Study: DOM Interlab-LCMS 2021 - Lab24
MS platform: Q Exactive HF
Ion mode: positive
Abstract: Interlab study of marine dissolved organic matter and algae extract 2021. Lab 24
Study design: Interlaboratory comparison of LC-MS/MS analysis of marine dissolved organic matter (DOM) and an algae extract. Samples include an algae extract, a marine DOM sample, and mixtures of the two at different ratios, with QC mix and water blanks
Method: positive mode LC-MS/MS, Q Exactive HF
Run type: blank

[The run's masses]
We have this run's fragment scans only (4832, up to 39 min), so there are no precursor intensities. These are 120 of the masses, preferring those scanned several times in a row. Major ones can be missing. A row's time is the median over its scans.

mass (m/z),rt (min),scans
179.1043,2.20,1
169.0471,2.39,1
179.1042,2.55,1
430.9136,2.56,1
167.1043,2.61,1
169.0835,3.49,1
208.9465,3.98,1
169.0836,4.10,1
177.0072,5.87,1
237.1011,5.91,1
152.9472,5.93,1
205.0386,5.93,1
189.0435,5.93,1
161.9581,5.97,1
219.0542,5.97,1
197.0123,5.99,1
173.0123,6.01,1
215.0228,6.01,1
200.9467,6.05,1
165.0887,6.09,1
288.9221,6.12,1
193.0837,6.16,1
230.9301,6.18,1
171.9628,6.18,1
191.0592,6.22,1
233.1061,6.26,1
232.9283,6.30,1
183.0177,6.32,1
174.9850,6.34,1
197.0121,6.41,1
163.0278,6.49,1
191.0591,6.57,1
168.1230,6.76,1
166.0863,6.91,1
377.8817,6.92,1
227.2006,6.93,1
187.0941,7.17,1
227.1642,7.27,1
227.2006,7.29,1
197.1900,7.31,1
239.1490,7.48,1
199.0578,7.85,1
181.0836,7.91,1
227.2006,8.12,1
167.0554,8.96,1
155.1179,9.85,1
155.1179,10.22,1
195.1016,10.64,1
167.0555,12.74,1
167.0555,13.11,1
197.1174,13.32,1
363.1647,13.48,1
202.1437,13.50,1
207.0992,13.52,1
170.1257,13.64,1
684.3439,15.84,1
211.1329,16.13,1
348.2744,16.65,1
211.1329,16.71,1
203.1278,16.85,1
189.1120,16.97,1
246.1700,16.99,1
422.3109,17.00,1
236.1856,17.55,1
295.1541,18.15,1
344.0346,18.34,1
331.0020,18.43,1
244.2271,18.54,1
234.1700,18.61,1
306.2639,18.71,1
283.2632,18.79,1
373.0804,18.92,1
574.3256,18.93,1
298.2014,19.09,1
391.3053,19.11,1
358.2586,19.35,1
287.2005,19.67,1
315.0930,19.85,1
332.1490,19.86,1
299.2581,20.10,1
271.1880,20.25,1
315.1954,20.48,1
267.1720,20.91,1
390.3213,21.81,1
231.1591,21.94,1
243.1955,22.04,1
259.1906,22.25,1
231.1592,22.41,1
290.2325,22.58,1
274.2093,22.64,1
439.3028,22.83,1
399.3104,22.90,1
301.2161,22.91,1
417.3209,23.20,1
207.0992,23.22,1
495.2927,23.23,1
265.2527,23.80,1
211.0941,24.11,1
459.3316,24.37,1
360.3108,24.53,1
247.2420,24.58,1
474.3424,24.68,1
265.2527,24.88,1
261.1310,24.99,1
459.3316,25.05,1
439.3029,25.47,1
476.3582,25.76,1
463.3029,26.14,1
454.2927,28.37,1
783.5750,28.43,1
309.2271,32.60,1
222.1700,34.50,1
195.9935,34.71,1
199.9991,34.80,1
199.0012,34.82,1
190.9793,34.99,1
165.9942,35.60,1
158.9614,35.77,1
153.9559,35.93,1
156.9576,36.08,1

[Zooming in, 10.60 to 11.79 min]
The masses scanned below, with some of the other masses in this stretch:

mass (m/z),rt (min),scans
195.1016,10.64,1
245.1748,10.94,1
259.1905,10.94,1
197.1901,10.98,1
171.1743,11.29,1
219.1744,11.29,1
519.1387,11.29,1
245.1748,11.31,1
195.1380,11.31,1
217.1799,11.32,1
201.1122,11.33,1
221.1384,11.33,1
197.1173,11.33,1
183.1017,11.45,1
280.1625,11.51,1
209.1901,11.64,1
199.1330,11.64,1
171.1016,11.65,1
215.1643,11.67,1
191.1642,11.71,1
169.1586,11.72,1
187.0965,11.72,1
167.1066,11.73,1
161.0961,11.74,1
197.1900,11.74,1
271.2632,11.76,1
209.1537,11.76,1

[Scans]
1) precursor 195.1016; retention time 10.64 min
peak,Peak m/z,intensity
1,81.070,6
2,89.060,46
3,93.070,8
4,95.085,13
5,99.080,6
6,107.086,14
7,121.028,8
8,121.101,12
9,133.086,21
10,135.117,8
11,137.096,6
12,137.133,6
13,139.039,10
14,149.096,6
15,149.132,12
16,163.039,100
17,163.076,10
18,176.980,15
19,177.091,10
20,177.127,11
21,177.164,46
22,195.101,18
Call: Likely formula C11H14O3 ([M+H]+, ion C11H15O3+).

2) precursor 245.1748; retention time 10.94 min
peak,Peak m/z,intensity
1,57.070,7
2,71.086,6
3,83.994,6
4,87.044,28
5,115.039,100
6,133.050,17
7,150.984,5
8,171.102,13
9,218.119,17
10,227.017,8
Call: Likely formula C13H24O4 ([M+H]+, ion C13H25O4+). Likely class: Fatty Acyls.
Peak formulas, by exact mass:
  171.102: C9H15O3+ loss of C4H10O
  133.050: C5H9O4+ loss of C8H16
  115.039: C5H7O3+ loss of C8H18O
  87.044: C4H7O2+ loss of C9H18O2
  71.086: C5H11+ loss of C8H14O4
  57.070: C4H9+ loss of C9H16O4

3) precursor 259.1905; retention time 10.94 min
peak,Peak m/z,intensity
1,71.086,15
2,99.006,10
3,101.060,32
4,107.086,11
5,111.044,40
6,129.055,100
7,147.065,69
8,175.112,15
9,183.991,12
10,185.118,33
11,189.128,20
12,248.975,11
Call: Formula C14H26O4, ion [M+H]+. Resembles dibutyladipate (CCCCOC(=O)CCCCC(=O)OCCCC) but not peak for peak; possibly an isomer.
Peak formulas, by exact mass:
  185.118: C10H17O3+ loss of C4H10O
  147.065: C6H11O4+ loss of C8H16
  129.055: C6H9O3+ loss of C8H18O
  111.044: C6H7O2+
  101.060: C5H9O2+ loss of C9H18O2

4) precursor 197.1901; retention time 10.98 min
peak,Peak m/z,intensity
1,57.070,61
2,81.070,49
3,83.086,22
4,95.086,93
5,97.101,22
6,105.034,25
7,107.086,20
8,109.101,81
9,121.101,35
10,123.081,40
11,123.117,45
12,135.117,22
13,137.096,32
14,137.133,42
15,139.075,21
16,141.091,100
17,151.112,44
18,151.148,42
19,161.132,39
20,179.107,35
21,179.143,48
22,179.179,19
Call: Likely formula C13H24O ([M+H]+, ion C13H25O+).
Peak formulas, by exact mass:
  179.179: C13H23+ loss of H2O
  151.148: C11H19+ loss of C2H6O
  137.133: C10H17+ loss of C3H8O
  135.117: C10H15+
  123.117: C9H15+ loss of C4H10O
  109.101: C8H13+ loss of C5H12O
  107.086: C8H11+
  97.101: C7H13+ loss of C6H12O
  95.086: C7H11+ loss of C6H14O
  83.086: C6H11+ loss of C7H14O
  81.070: C6H9+ loss of C7H16O
  57.070: C4H9+ loss of C9H16O

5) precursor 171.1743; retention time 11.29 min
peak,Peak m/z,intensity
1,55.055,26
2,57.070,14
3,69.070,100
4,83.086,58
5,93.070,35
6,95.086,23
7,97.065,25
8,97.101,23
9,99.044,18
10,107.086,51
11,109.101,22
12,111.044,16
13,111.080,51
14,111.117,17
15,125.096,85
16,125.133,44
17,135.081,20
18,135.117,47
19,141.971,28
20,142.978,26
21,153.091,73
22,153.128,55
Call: Likely formula C11H22O ([M+H]+, ion C11H23O+). Much of the strong signal is not assigned to this ion.

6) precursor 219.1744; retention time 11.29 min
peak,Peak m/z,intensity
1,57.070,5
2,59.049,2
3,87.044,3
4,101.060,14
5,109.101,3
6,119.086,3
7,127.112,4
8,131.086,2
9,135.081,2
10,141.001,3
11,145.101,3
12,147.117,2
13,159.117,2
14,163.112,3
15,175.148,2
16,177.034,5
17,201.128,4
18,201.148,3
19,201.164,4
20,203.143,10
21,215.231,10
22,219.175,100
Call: Composition C15H23O+; not identified further.
Possible structures for C15H22O [M+H]+ (probability):
  Solavetivone, C=C(C)C1CCC2(C1)C(C)=CC(=O)CC2C (0.21)
  .beta.-(Z)-Elemenone, C=CC1(C)CC(=O)C(=C(C)C)CC1C(=C)C (0.04)
  not listed (0.75)
Peak formulas, by exact mass:
  219.175: precursor
  203.143: C14H19O+ loss of CH4
  201.164: C15H21+ loss of H2O
  175.148: C13H19+ loss of C2H4O
  163.112: C11H15O+ loss of C4H8
  159.117: C12H15+ loss of C3H8O
  147.117: C11H15+ loss of C4H8O
  145.101: C11H13+ loss of C4H10O
  135.081: C9H11O+ loss of C6H12
  131.086: C10H11+ loss of C5H12O
  127.112: C8H15O+ loss of C7H8
  119.086: C9H11+ loss of C6H12O
  109.101: C8H13+ loss of C7H10O
  59.049: C3H7O+ loss of C12H16
  57.070: C4H9+ loss of C11H14O

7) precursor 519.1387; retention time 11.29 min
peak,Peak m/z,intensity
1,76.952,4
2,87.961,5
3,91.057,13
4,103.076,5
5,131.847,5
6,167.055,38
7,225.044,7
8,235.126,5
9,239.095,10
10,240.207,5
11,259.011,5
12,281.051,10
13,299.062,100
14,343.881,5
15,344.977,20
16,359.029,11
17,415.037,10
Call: Reads as siloxane background ion.

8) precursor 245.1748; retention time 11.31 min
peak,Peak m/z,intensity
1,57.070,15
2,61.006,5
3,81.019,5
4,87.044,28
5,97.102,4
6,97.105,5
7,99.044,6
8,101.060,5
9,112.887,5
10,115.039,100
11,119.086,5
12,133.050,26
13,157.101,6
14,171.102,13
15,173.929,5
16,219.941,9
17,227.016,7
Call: Likely formula C13H24O4 ([M+H]+, ion C13H25O4+).
Peak formulas, by exact mass:
  171.102: C9H15O3+ loss of C4H10O
  157.101: C12H13+
  133.050: C5H9O4+ loss of C8H16
  119.086: C9H11+
  115.039: C5H7O3+ loss of C8H18O
  101.060: C5H9O2+ loss of C8H16O2
  99.044: C5H7O2+ loss of C8H18O2
  97.102: C7H13+ loss of C6H12O4
  87.044: C4H7O2+ loss of C9H18O2
  57.070: C4H9+ loss of C9H16O4

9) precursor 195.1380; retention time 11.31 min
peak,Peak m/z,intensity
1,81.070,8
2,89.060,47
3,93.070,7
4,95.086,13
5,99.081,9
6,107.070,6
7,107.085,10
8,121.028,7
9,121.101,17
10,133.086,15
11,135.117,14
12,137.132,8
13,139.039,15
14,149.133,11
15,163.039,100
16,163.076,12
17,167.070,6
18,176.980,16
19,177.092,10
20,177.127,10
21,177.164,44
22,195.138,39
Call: Likely formula C12H18O2 ([M+H]+, ion C12H19O2+).

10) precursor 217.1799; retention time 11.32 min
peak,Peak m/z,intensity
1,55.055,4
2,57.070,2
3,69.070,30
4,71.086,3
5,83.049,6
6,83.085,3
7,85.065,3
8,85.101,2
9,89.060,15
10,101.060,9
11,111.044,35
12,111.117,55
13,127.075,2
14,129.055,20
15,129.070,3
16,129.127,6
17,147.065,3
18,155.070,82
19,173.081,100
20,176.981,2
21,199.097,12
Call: Likely formula C12H24O3 ([M+H]+, ion C12H25O3+).

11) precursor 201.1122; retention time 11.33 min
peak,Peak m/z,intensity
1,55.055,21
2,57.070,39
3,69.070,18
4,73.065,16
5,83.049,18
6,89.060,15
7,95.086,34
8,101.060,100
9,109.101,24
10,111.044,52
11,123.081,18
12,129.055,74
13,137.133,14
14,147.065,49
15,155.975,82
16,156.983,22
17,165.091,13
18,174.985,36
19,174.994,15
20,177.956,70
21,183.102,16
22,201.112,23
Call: The ion at 101.060 would be the monomer if this is a proton-bound dimer. Losses from the precursor: H2O to 183.102, 2 H2O to 165.091, C5H8O4 to 69.070, C6H10O4 to 55.055. Fragments with one fitting formula: 147.065 C6H11O4+, 129.055 C6H9O3+, 123.081 C8H11O+, 111.044 C6H7O2+, 109.101 C8H13+, 101.060 C5H9O2+, 95.086 C7H11+, 89.060 C4H9O2+, 83.049 C5H7O+, 73.065 C4H9O+, 69.070 C5H9+, 57.070 C4H9+, 55.055 C4H7+.

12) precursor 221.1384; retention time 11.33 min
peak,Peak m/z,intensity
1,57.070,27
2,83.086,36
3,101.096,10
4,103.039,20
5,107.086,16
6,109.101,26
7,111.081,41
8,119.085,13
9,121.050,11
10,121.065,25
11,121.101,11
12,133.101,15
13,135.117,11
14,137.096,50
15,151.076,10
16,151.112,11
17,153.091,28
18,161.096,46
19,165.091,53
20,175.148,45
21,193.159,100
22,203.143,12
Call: Fragments with one fitting formula: 121.050 C4H9O4+, 103.039 C4H7O3+, 101.096 C6H13O+, 83.086 C6H11+, 57.070 C4H9+.

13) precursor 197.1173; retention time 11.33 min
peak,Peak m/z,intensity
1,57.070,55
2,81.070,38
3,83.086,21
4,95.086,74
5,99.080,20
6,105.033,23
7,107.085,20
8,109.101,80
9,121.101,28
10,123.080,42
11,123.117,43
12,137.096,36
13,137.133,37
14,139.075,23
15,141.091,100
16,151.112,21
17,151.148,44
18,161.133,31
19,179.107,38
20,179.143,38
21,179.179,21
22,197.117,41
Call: Likely formula C11H16O3 ([M+H]+, ion C11H17O3+).
Peak formulas, by exact mass:
  197.117: precursor
  179.107: C11H15O2+ loss of H2O
  151.112: C10H15O+ loss of CH2O2
  141.091: C8H13O2+ loss of C3H4O
  139.075: C8H11O2+ loss of C3H6O
  137.096: C9H13O+ loss of C2H4O2
  123.117: C9H15+ loss of C2H2O3
  123.080: C8H11O+ loss of C3H6O2
  121.101: C9H13+ loss of C2H4O3
  109.101: C8H13+ loss of C3H4O3
  107.085: C8H11+ loss of C3H6O3
  105.033: C7H5O+
  99.080: C6H11O+ loss of C5H6O2
  95.086: C7H11+ loss of C4H6O3
  83.086: C6H11+ loss of C5H6O3
  81.070: C6H9+ loss of C5H8O3
  57.070: C4H9+ loss of C7H8O3

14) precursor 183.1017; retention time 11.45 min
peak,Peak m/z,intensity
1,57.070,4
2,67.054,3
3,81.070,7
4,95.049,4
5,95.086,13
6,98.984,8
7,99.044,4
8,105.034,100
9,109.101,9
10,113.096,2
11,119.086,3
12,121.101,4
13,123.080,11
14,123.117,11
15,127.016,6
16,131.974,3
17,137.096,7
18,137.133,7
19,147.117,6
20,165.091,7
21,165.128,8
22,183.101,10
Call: Likely formula C10H14O3 ([M+H]+, ion C10H15O3+).
Peak formulas, by exact mass:
  183.101: precursor
  165.091: C10H13O2+ loss of H2O
  137.096: C9H13O+ loss of CH2O2
  123.080: C8H11O+ loss of C2H4O2
  121.101: C9H13+ loss of CH2O3
  109.101: C8H13+ loss of C2H2O3
  105.034: C7H5O+
  99.044: C5H7O2+ loss of C5H8O
  95.086: C7H11+ loss of C3H4O3
  81.070: C6H9+ loss of C4H6O3

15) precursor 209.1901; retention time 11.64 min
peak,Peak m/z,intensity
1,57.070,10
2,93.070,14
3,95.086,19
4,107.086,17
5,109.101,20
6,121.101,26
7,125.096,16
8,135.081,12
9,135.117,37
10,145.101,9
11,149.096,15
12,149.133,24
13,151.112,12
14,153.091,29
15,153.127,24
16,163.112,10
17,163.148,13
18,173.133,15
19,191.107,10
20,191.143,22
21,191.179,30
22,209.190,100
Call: Composition C14H25O+; not identified further.
Peak formulas, by exact mass:
  209.190: precursor
  191.179: C14H23+ loss of H2O
  163.148: C12H19+ loss of C2H6O
  153.127: C10H17O+ loss of C4H8
  151.112: C10H15O+ loss of C4H10
  149.133: C11H17+ loss of C3H8O
  135.117: C10H15+ loss of C4H10O
  125.096: C8H13O+ loss of C6H12
  121.101: C9H13+ loss of C5H12O
  109.101: C8H13+ loss of C6H12O
  107.086: C8H11+ loss of C6H14O
  95.086: C7H11+ loss of C7H14O
  93.070: C7H9+ loss of C7H16O
  57.070: C4H9+ loss of C10H16O

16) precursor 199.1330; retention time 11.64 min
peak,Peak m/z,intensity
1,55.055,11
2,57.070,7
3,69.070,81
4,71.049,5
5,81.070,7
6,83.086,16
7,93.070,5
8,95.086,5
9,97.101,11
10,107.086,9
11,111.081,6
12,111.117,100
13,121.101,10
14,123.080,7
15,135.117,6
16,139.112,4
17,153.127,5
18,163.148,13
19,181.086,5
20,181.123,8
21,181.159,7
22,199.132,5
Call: Composition C11H19O3+; not identified further.
Peak formulas, by exact mass:
  199.132: precursor
  181.123: C11H17O2+ loss of H2O
  153.127: C10H17O+ loss of CH2O2
  139.112: C9H15O+ loss of C2H4O2
  135.117: C10H15+ loss of CH2O2 + H2O
  123.080: C8H11O+ loss of C3H8O2
  121.101: C9H13+ loss of C2H6O3
  111.117: C8H15+ loss of C3H4O3
  111.081: C7H11O+ loss of C4H8O2
  107.086: C8H11+ loss of C3H8O3
  97.101: C7H13+ loss of C4H6O3
  95.086: C7H11+ loss of C4H8O3
  93.070: C7H9+ loss of C4H10O3
  83.086: C6H11+ loss of C5H8O3
  81.070: C6H9+ loss of C5H10O3
  71.049: C4H7O+ loss of C7H12O2
  69.070: C5H9+ loss of C6H10O3
  57.070: C4H9+ loss of C7H10O3
  55.055: C4H7+ loss of C7H12O3

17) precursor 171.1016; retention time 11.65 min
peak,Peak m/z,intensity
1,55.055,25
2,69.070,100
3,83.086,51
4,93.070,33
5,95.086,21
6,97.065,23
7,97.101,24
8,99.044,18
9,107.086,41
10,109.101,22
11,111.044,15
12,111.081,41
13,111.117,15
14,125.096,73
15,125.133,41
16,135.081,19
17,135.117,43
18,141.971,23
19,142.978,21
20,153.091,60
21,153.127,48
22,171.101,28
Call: Composition C9H15O3+; not identified further.
Peak formulas, by exact mass:
  171.101: precursor
  153.091: C9H13O2+ loss of H2O
  135.081: C9H11O+ loss of 2 H2O
  125.096: C8H13O+ loss of CH2O2
  111.081: C7H11O+ loss of C2H4O2
  111.044: C6H7O2+ loss of C3H8O
  109.101: C8H13+ loss of CH2O3
  107.086: C8H11+ loss of CH2O2 + H2O
  99.044: C5H7O2+ loss of C4H8O
  97.101: C7H13+ loss of C2H2O3
  97.065: C6H9O+ loss of C3H6O2
  95.086: C7H11+ loss of C2H4O3
  93.070: C7H9+ loss of C2H6O3
  83.086: C6H11+ loss of C3H4O3
  69.070: C5H9+ loss of C4H6O3
  55.055: C4H7+ loss of C5H8O3

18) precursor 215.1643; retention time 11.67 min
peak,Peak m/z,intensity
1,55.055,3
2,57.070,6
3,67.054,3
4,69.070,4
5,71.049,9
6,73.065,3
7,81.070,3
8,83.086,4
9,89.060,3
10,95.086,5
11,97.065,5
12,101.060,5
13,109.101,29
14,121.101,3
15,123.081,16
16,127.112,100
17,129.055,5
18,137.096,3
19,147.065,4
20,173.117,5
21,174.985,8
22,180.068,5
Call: Likely formula C12H22O3 ([M+H]+, ion C12H23O3+).
Peak formulas, by exact mass:
  173.117: C9H17O3+ loss of C3H6
  129.055: C6H9O3+ loss of C6H14
  127.112: C8H15O+ loss of C4H8O2
  109.101: C8H13+ loss of C4H10O3
  101.060: C5H9O2+ loss of C7H14O
  97.065: C6H9O+ loss of C6H14O2
  95.086: C7H11+ loss of C5H12O3
  83.086: C6H11+ loss of C6H12O3
  71.049: C4H7O+ loss of C8H16O2
  69.070: C5H9+ loss of C7H14O3
  57.070: C4H9+ loss of C8H14O3

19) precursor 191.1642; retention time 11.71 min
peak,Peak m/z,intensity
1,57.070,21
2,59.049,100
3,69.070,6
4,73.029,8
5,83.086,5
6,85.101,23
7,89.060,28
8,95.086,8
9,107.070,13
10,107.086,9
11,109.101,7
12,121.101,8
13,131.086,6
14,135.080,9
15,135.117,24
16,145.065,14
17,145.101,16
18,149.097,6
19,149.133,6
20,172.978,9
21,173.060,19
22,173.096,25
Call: Likely formula C10H22O3 ([M+H]+, ion C10H23O3+).
Peak formulas, by exact mass:
  121.101: C9H13+
  109.101: C8H13+
  107.086: C8H11+
  107.070: C4H11O3+ loss of C6H12
  95.086: C7H11+
  89.060: C4H9O2+ loss of C6H14O
  85.101: C6H13+ loss of C4H10O3
  83.086: C6H11+
  73.029: C3H5O2+
  69.070: C5H9+
  59.049: C3H7O+ loss of C7H16O2
  57.070: C4H9+ loss of C6H14O3

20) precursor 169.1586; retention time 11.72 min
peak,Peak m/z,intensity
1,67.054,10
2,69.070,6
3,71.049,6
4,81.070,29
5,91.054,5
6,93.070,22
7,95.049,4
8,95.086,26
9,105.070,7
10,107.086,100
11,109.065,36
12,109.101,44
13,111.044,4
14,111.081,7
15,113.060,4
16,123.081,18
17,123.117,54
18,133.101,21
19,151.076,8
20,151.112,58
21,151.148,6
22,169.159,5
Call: Likely formula C11H20O ([M+H]+, ion C11H21O+).
Peak formulas, by exact mass:
  169.159: precursor
  151.148: C11H19+ loss of H2O
  123.117: C9H15+ loss of C2H6O
  111.081: C7H11O+ loss of C4H10
  109.101: C8H13+ loss of C3H8O
  107.086: C8H11+
  95.086: C7H11+ loss of C4H10O
  81.070: C6H9+ loss of C5H12O
  71.049: C4H7O+ loss of C7H14
  69.070: C5H9+ loss of C6H12O
  67.054: C5H7+ loss of C6H14O

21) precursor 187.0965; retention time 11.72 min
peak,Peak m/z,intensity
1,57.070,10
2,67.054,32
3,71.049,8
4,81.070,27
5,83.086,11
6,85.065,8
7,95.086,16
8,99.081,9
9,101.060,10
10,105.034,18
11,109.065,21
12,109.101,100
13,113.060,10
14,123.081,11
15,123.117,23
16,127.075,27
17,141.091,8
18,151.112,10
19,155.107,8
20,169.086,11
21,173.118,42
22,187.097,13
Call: Likely formula C9H14O4 ([M+H]+, ion C9H15O4+).
Peak formulas, by exact mass:
  187.097: precursor
  169.086: C9H13O3+ loss of H2O
  141.091: C8H13O2+ loss of CH2O2
  127.075: C7H11O2+ loss of C2H4O2
  123.081: C8H11O+ loss of CH2O2 + H2O
  113.060: C6H9O2+ loss of C3H6O2
  109.101: C8H13+ loss of CH2O4
  109.065: C7H9O+ loss of C2H6O3
  105.034: C7H5O+
  101.060: C5H9O2+ loss of C4H6O2
  99.081: C6H11O+ loss of C3H4O3
  95.086: C7H11+ loss of C2H4O4
  85.065: C5H9O+ loss of C4H6O3
  83.086: C6H11+ loss of C3H4O4
  81.070: C6H9+ loss of C3H6O4
  71.049: C4H7O+ loss of C5H8O3
  67.054: C5H7+ loss of C4H8O4
  57.070: C4H9+ loss of C5H6O4

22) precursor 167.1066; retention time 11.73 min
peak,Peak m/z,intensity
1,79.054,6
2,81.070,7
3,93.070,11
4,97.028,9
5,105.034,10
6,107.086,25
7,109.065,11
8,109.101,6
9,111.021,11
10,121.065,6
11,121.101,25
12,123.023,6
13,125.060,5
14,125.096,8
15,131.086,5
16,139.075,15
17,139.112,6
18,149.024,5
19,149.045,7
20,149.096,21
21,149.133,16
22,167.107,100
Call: Composition C10H15O2+; not identified further. May be an in-source fragment.
Peak formulas, by exact mass:
  167.107: precursor
  149.096: C10H13O+ loss of H2O
  139.112: C9H15O+ loss of CO
  139.075: C8H11O2+ loss of C2H4
  131.086: C10H11+ loss of 2 H2O
  125.096: C8H13O+ loss of C2H2O
  125.060: C7H9O2+ loss of C3H6
  121.101: C9H13+ loss of CH2O2
  121.065: C8H9O+ loss of C2H6O
  109.101: C8H13+ loss of C2H2O2
  109.065: C7H9O+ loss of C3H6O
  107.086: C8H11+ loss of C2H4O2
  105.034: C7H5O+
  97.028: C5H5O2+ loss of C5H10
  93.070: C7H9+ loss of C3H6O2
  81.070: C6H9+ loss of C4H6O2
  79.054: C6H7+ loss of C4H8O2

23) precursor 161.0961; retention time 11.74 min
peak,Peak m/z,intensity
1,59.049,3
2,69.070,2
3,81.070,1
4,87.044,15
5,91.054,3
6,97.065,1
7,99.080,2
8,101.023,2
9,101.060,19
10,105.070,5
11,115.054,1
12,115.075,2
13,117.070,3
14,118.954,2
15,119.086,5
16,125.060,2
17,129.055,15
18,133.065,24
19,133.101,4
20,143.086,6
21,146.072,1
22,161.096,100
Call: Composition C11H13O+; not identified further.
Peak formulas, by exact mass:
  161.096: precursor
  143.086: C11H11+ loss of H2O
  133.101: C10H13+ loss of CO
  133.065: C9H9O+ loss of C2H4
  119.086: C9H11+ loss of C2H2O
  117.070: C9H9+ loss of C2H4O
  115.054: C9H7+ loss of C2H6O
  105.070: C8H9+ loss of C3H4O
  97.065: C6H9O+ loss of C5H4
  91.054: C7H7+ loss of C4H6O
  81.070: C6H9+ loss of C5H4O
  69.070: C5H9+ loss of C6H4O
  59.049: C3H7O+ loss of C8H6

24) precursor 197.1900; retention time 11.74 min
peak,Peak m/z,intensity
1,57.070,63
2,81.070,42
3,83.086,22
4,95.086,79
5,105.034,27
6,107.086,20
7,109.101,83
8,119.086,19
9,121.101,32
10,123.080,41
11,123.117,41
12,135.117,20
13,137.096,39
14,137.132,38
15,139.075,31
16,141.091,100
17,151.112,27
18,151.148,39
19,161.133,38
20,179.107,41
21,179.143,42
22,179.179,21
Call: Likely formula C13H24O ([M+H]+, ion C13H25O+).
Peak formulas, by exact mass:
  179.179: C13H23+ loss of H2O
  151.148: C11H19+ loss of C2H6O
  137.132: C10H17+ loss of C3H8O
  135.117: C10H15+
  123.117: C9H15+ loss of C4H10O
  109.101: C8H13+ loss of C5H12O
  107.086: C8H11+
  95.086: C7H11+ loss of C6H14O
  83.086: C6H11+ loss of C7H14O
  81.070: C6H9+ loss of C7H16O
  57.070: C4H9+ loss of C9H16O

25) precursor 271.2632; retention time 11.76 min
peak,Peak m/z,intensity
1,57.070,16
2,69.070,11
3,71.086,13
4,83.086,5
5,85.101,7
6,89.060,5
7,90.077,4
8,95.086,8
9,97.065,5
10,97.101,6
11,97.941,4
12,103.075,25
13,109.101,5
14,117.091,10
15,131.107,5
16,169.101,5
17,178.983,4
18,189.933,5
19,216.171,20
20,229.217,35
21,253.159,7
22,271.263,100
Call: Likely formula C17H34O2 ([M+H]+, ion C17H35O2+).
Possible structures for C17H34O2 [M+H]+ (probability):
  Isopropyl myristate, CCCCCCCCCCCCCC(=O)OC(C)C (0.19)
  Propyl tetradecanoate, CCCCCCCCCCCCCC(=O)OCCC (0.06)
  not listed (0.75)
Peak formulas, by exact mass:
  271.263: precursor
  229.217: C14H29O2+ loss of C3H6
  131.107: C7H15O2+ loss of C10H20
  117.091: C6H13O2+ loss of C11H22
  109.101: C8H13+
  103.075: C5H11O2+ loss of C12H24
  97.101: C7H13+ loss of C10H22O2
  97.065: C6H9O+
  95.086: C7H11+
  85.101: C6H13+ loss of C11H22O2
  83.086: C6H11+ loss of C11H24O2
  71.086: C5H11+
  69.070: C5H9+
  57.070: C4H9+

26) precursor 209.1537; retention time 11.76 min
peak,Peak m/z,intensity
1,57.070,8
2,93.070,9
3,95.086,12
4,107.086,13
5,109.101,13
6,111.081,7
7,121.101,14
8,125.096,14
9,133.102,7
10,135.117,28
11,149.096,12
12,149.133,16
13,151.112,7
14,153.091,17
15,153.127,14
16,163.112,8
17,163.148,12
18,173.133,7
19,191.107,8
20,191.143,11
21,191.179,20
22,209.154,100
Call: Composition C13H21O2+; not identified further.
Peak formulas, by exact mass:
  209.154: precursor
  191.143: C13H19O+ loss of H2O
  173.133: C13H17+ loss of 2 H2O
  163.148: C12H19+ loss of CH2O2
  163.112: C11H15O+ loss of C2H6O
  153.127: C10H17O+ loss of C3H4O
  153.091: C9H13O2+ loss of C4H8
  151.112: C10H15O+ loss of C3H6O
  149.133: C11H17+ loss of C2H4O2
  149.096: C10H13O+ loss of C3H8O
  135.117: C10H15+ loss of C3H6O2
  133.102: C10H13+ loss of C3H8O2
  125.096: C8H13O+ loss of C5H8O
  121.101: C9H13+ loss of C4H8O2
  111.081: C7H11O+ loss of C6H10O
  109.101: C8H13+ loss of C5H8O2
  107.086: C8H11+ loss of C5H10O2
  95.086: C7H11+ loss of C6H10O2
  93.070: C7H9+ loss of C6H12O2
  57.070: C4H9+ loss of C9H12O2

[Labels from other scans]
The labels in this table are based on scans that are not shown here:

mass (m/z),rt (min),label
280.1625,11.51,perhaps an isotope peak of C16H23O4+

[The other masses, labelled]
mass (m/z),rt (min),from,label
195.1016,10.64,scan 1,probably C11H14O3 [M+H]+
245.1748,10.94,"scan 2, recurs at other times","probably C13H24O4 [M+H]+ (perhaps background, or a peak's tail)"
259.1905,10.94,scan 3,"tentatively dibutyladipate or an isomer, C14H26O4 [M+H]+, usually a lab contaminant"
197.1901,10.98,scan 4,probably C13H24O [M+H]+
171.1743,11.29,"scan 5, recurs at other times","probably C11H22O [M+H]+ (the spectrum may be mixed) (perhaps background, or a peak's tail)"
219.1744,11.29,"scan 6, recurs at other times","C15H23O+ (perhaps background, or a peak's tail)"
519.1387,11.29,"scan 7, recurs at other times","probably a siloxane background ion (perhaps background, or a peak's tail)"
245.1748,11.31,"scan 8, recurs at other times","probably C13H24O4 [M+H]+ (perhaps background, or a peak's tail)"
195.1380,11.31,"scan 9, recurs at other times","probably C12H18O2 [M+H]+ (perhaps background, or a peak's tail)"
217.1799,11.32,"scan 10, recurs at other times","probably C12H24O3 [M+H]+ (perhaps background, or a peak's tail)"
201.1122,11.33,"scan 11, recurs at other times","no label (perhaps background, or a peak's tail)"
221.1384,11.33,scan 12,no label
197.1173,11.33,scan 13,probably C11H16O3 [M+H]+
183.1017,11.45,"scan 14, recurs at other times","probably C10H14O3 [M+H]+ (perhaps background, or a peak's tail)"
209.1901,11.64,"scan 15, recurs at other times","C14H25O+ (perhaps background, or a peak's tail)"
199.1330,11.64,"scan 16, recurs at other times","C11H19O3+ (perhaps background, or a peak's tail)"
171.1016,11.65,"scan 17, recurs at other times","C9H15O3+ (perhaps background, or a peak's tail)"
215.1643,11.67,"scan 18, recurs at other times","probably C12H22O3 [M+H]+ (perhaps background, or a peak's tail)"
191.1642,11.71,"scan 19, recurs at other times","probably C10H22O3 [M+H]+ (perhaps background, or a peak's tail)"
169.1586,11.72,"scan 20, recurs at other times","probably C11H20O [M+H]+ (perhaps background, or a peak's tail)"
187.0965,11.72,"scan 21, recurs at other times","probably C9H14O4 [M+H]+ (perhaps background, or a peak's tail)"
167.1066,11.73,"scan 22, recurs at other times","C10H15O2+ (perhaps background, or a peak's tail)"
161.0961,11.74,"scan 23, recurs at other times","C11H13O+ (perhaps background, or a peak's tail)"
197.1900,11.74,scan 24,probably C13H24O [M+H]+
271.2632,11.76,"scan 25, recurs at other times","probably C17H34O2 [M+H]+ (perhaps background, or a peak's tail)"
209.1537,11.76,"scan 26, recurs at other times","C13H21O2+ (perhaps background, or a peak's tail)"